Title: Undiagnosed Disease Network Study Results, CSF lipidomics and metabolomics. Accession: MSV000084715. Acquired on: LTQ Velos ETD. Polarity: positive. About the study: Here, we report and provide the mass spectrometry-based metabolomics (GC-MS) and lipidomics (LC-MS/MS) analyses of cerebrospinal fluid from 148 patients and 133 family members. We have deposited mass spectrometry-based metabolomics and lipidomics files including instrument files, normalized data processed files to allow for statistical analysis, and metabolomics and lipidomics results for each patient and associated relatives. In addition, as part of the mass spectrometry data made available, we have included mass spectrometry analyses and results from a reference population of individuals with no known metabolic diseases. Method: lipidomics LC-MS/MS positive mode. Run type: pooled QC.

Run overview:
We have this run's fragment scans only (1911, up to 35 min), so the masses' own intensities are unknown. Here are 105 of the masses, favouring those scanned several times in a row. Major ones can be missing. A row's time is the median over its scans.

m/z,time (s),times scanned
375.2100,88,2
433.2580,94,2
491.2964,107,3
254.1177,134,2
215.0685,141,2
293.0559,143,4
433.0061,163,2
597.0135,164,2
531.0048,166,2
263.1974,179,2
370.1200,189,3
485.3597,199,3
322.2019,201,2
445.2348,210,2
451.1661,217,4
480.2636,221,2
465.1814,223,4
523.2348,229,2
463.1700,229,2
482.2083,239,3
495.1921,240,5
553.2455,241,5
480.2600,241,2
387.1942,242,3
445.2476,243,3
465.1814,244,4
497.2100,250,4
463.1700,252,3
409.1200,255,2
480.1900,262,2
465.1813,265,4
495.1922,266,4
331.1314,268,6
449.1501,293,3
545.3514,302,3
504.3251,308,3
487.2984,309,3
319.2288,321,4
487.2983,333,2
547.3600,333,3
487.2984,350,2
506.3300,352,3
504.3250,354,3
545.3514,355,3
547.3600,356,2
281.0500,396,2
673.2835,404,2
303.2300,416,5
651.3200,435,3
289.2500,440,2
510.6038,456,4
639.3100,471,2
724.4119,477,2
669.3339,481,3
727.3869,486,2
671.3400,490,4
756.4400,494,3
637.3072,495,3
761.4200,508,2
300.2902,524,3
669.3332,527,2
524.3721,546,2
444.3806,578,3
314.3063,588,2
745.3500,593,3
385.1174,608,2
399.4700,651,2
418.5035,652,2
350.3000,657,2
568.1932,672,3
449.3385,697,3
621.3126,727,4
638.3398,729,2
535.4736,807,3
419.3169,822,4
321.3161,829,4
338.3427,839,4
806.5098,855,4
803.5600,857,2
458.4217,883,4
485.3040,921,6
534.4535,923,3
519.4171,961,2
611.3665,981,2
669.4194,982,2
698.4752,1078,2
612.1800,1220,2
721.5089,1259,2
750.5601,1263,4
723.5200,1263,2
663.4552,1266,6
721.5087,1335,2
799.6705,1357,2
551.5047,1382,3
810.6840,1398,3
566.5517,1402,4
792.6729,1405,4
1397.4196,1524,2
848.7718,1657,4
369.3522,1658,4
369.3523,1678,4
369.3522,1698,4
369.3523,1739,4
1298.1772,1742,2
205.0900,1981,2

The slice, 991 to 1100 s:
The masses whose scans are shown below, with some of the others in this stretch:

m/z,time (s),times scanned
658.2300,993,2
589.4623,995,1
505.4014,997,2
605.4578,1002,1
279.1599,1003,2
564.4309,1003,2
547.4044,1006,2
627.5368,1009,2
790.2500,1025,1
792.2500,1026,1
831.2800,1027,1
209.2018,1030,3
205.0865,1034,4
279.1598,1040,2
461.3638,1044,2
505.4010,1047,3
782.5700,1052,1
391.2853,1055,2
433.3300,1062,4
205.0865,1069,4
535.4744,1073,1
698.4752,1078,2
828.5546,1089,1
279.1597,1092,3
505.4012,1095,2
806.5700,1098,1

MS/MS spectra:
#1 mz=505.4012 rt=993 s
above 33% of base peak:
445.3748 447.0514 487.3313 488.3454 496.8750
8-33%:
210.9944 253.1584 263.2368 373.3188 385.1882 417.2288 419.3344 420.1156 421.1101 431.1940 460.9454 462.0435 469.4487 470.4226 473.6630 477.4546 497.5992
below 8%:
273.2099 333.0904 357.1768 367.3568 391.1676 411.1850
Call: Best ion formula, uncertain: C30H53N2O4+. A better scan would help confirm this.

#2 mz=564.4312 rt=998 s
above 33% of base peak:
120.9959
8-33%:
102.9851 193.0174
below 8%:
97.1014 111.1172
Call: C30H62NO6S+; most likely C30H58O6S as [M+NH4]+. No structure assigned. Estimated probability 0.83.
Assigned peaks: 102.9851 C3H3O2S+ | 120.9959 C3H5O3S+ | 193.0174 C6H9O5S+
Chance of each structure for C30H58O6S [M+NH4]+: Propanoic acid, 3,3'-sulfonylbis-, didodecyl ester, CCCCCCCCCCCCOC(=O)CCS(=O)(=O)CCC(=O)OCCCCCCCCCCCC (0.46) | not listed (0.54)

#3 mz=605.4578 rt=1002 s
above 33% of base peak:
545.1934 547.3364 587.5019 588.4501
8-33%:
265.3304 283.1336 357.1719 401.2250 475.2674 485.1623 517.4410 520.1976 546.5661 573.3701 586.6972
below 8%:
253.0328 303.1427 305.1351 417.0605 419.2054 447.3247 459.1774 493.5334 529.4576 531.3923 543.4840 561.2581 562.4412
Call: Best ion formula, uncertain: C32H65N2O6S+. Another ion of the same compound would help confirm this.

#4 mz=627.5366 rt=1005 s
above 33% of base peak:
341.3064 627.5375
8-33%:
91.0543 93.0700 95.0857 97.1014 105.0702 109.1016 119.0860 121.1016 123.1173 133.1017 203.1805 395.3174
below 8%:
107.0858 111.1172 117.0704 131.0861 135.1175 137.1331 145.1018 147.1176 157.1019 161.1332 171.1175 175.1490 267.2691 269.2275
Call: Best ion formula, uncertain: C41H71O4+.
Assigned peaks: 91.0543 C7H7+ | 93.0700 C7H9+ | 95.0857 C7H11+ | 97.1014 C7H13+ | 105.0702 C8H9+ | 107.0858 C8H11+ | 109.1016 C8H13+ | 111.1172 C8H15+ | 117.0704 C9H9+ | 119.0860 C9H11+ | 121.1016 C9H13+ | 123.1173 C9H15+ | 131.0861 C10H11+ | 133.1017 C10H13+ | 135.1175 C10H15+ | 137.1331 C10H17+ | 145.1018 C11H13+ | 147.1176 C11H15+ | 157.1019 C12H13+ | 161.1332 C12H17+ | 171.1175 C13H15+ | 175.1490 C13H19+ | 203.1805 C15H23+ | 267.2691 C18H35O+ | 269.2275 C20H29+ | 341.3064 C21H41O3+ | 395.3174 C24H43O4+ | 627.5375 C41H71O4+ precursor

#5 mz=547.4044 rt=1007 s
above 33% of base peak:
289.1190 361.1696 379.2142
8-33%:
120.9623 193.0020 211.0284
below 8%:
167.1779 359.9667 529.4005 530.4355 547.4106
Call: Comes out with scan 2, and together they fit one molecule, C30H58O6S, as [M+NH4]+ there and [M+H]+ here. So this ion is probably C30H59O6S+.

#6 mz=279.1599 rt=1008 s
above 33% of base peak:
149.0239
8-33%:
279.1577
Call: C16H23O4+; most likely C16H22O4 as [M+H]+. No structure assigned. Estimated probability 0.87.
Assigned peaks: 149.0239 C8H5O3+ | 279.1577 C16H23O4+ precursor
Chance of each structure for C16H22O4 [M+H]+: Dibutyl phthalate, CCCCOC(=O)c1ccccc1C(=O)OCCCC (0.35) | Octyl hydrogen phthalate, CCCCCCCCOC(=O)c1ccccc1C(=O)O (0.07) | Diisobutyl phthalate, CC(C)COC(=O)c1ccccc1C(=O)OCC(C)C (0.07) | not listed (0.51)

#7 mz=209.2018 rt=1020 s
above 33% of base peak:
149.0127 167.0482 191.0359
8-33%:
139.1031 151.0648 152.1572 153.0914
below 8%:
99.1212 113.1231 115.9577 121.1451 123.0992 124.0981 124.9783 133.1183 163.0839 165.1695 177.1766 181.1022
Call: Ion formula C13H25N2+; adduct and structure open. A better scan would help confirm this.

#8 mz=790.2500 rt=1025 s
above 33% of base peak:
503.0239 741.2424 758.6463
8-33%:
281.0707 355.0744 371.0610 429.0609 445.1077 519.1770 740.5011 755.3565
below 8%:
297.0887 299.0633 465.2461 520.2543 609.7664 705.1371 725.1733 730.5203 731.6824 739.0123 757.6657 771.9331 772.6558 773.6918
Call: Reads as siloxane background ion. A better scan would help confirm this. Estimated probability 0.93.

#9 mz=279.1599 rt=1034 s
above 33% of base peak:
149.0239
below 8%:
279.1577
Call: [M+H]+ of C16H22O4; a weak lead is Dibutyl phthalate, CCCCOC(=O)c1ccccc1C(=O)OCCCC or something close to it. Estimated probability 0.52. Likely class: Benzene and substituted derivatives.
Assigned peaks: 149.0239 C8H5O3+ | 279.1577 C16H23O4+ precursor

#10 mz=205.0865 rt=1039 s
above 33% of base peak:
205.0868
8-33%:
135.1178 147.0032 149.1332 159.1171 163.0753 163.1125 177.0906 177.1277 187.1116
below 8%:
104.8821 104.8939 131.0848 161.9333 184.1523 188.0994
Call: Best ion formula, uncertain: C12H13O3+. A better scan would help confirm this.

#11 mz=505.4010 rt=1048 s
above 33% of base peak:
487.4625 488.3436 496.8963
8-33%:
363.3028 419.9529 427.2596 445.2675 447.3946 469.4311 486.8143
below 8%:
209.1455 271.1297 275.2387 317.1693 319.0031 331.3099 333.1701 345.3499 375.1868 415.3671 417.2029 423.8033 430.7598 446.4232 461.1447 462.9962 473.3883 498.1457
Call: Best ion formula, uncertain: C30H53N2O4+. A better scan would help confirm this.

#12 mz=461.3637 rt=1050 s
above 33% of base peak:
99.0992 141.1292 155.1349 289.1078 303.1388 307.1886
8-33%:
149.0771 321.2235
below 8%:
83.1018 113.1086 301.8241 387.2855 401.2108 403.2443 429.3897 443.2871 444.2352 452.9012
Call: Ion formula C29H49O4+; adduct and structure open. A better scan would help confirm this. Much of the strong signal is not assigned to this ion.

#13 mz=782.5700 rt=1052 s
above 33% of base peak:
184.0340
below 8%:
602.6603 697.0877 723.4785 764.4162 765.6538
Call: Best ion formula, uncertain: C44H81NO8P+. A better scan would help confirm this.

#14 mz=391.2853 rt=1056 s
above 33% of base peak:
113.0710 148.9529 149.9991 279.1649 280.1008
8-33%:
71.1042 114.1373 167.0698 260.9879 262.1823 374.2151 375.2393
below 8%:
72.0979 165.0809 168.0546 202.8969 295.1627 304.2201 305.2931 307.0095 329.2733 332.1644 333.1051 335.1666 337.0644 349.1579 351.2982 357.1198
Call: Best ion formula, uncertain: C24H39O4+. A better scan would help confirm this. Much of the strong signal is not assigned to this ion.

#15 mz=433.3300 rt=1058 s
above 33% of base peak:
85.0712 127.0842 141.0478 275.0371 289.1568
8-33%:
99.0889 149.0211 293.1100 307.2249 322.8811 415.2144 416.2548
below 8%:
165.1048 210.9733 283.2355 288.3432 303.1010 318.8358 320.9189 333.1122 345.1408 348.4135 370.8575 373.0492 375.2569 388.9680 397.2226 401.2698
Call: Best ion formula, uncertain: C27H45O4+. A better scan would help confirm this. Much of the strong signal is not assigned to this ion.

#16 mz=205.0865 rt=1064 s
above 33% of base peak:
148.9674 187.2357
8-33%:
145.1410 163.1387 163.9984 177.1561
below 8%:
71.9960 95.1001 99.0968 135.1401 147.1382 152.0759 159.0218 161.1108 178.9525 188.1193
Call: Best ion formula, uncertain: C12H13O3+. A better scan would help confirm this. Much of the strong signal is not assigned to this ion.

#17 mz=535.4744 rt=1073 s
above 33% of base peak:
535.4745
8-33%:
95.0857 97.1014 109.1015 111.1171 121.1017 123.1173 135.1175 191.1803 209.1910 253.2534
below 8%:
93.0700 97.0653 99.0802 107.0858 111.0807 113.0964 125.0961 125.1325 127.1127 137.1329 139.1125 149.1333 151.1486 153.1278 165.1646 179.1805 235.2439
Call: Best ion formula, uncertain: C34H63O4+.
Assigned peaks: 93.0700 C7H9+ | 95.0857 C7H11+ | 97.0653 C6H9O+ | 97.1014 C7H13+ | 107.0858 C8H11+ | 109.1015 C8H13+ | 111.0807 C7H11O+ | 111.1171 C8H15+ | 121.1017 C9H13+ | 123.1173 C9H15+ | 135.1175 C10H15+ | 137.1329 C10H17+ | 139.1125 C9H15O+ | 149.1333 C11H17+ | 151.1486 C11H19+ | 153.1278 C10H17O+ | 191.1803 C14H23+ | 209.1910 C14H25O+ | 235.2439 C17H31+ | 253.2534 C17H33O+ | 535.4745 C34H63O4+ precursor

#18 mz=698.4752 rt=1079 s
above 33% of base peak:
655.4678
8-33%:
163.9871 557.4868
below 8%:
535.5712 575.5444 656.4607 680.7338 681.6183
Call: C36H70NNaO8P+; most likely C36H70NO8P as [M+Na]+. No structure assigned. A better scan would help confirm this. Estimated probability 0.93.
Assigned peaks: 655.4678 C35H69NaO7P+

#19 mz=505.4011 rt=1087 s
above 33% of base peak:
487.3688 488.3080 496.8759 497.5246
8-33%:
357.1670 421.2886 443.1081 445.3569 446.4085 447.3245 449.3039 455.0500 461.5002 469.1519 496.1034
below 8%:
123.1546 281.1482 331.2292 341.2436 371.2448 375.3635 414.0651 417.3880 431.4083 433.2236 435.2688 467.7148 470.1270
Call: Best ion formula, uncertain: C30H53N2O4+. A better scan would help confirm this.

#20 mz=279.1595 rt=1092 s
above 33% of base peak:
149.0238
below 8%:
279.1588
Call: C16H23O4+; most likely C16H22O4 as [M+H]+. No structure assigned. Estimated probability 0.79.
Assigned peaks: 149.0238 C8H5O3+ | 279.1588 C16H23O4+ precursor
Chance of each structure for C16H22O4 [M+H]+: Dibutyl phthalate, CCCCOC(=O)c1ccccc1C(=O)OCCCC (0.30) | Octyl hydrogen phthalate, CCCCCCCCOC(=O)c1ccccc1C(=O)O (0.06) | Diisobutyl phthalate, CC(C)COC(=O)c1ccccc1C(=O)OCC(C)C (0.06) | not listed (0.58)

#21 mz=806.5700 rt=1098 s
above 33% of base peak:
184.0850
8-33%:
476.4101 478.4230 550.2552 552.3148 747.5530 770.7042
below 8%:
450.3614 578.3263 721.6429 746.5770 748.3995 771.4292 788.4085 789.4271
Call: Best ion formula, uncertain: C46H81NO8P+. A better scan would help confirm this.

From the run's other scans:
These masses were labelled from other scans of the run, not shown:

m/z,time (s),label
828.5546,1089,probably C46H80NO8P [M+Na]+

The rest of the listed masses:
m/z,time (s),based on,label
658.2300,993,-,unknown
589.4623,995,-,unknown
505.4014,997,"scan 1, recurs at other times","tentatively C30H53N2O4+ (perhaps background, or a peak's tail)"
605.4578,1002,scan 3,tentatively C32H65N2O6S+
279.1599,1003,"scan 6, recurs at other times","probably C16H22O4 [M+H]+ (perhaps background, or a peak's tail)"
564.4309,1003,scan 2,probably C30H58O6S [M+NH4]+
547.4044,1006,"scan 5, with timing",probably [M+H]+ of the molecule that gives 564.4309 (C30H58O6S)
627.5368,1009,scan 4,tentatively C41H71O4+
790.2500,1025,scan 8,probably a siloxane background ion
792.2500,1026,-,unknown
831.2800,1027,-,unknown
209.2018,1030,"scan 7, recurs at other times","probably C13H25N2+ (perhaps background, or a peak's tail)"
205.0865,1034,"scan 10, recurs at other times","tentatively C12H13O3+ (perhaps background, or a peak's tail)"
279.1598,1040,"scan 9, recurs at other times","tentatively Dibutyl phthalate or an isomer, C16H22O4 [M+H]+, usually a lab contaminant (perhaps background, or a peak's tail)"
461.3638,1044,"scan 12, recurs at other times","probably C29H49O4+ (the spectrum may be mixed) (perhaps background, or a peak's tail)"
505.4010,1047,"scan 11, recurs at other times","tentatively C30H53N2O4+ (perhaps background, or a peak's tail)"
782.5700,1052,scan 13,tentatively C44H81NO8P+
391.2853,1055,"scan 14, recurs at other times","tentatively C24H39O4+ (the spectrum may be mixed) (perhaps background, or a peak's tail)"
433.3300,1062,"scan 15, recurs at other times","tentatively C27H45O4+ (the spectrum may be mixed) (perhaps background, or a peak's tail)"
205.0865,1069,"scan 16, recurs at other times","tentatively C12H13O3+ (the spectrum may be mixed) (perhaps background, or a peak's tail)"
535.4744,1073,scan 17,tentatively C34H63O4+
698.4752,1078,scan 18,probably C36H70NO8P [M+Na]+
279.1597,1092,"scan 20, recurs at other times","probably C16H22O4 [M+H]+ (perhaps background, or a peak's tail)"
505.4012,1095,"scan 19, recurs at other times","tentatively C30H53N2O4+ (perhaps background, or a peak's tail)"
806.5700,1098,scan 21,tentatively C46H81NO8P+

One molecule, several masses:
- At 1003 s, 2 masses probably come from one molecule, C30H58O6S: 564.4309 [M+NH4]+ and 547.4044 [M+H]+.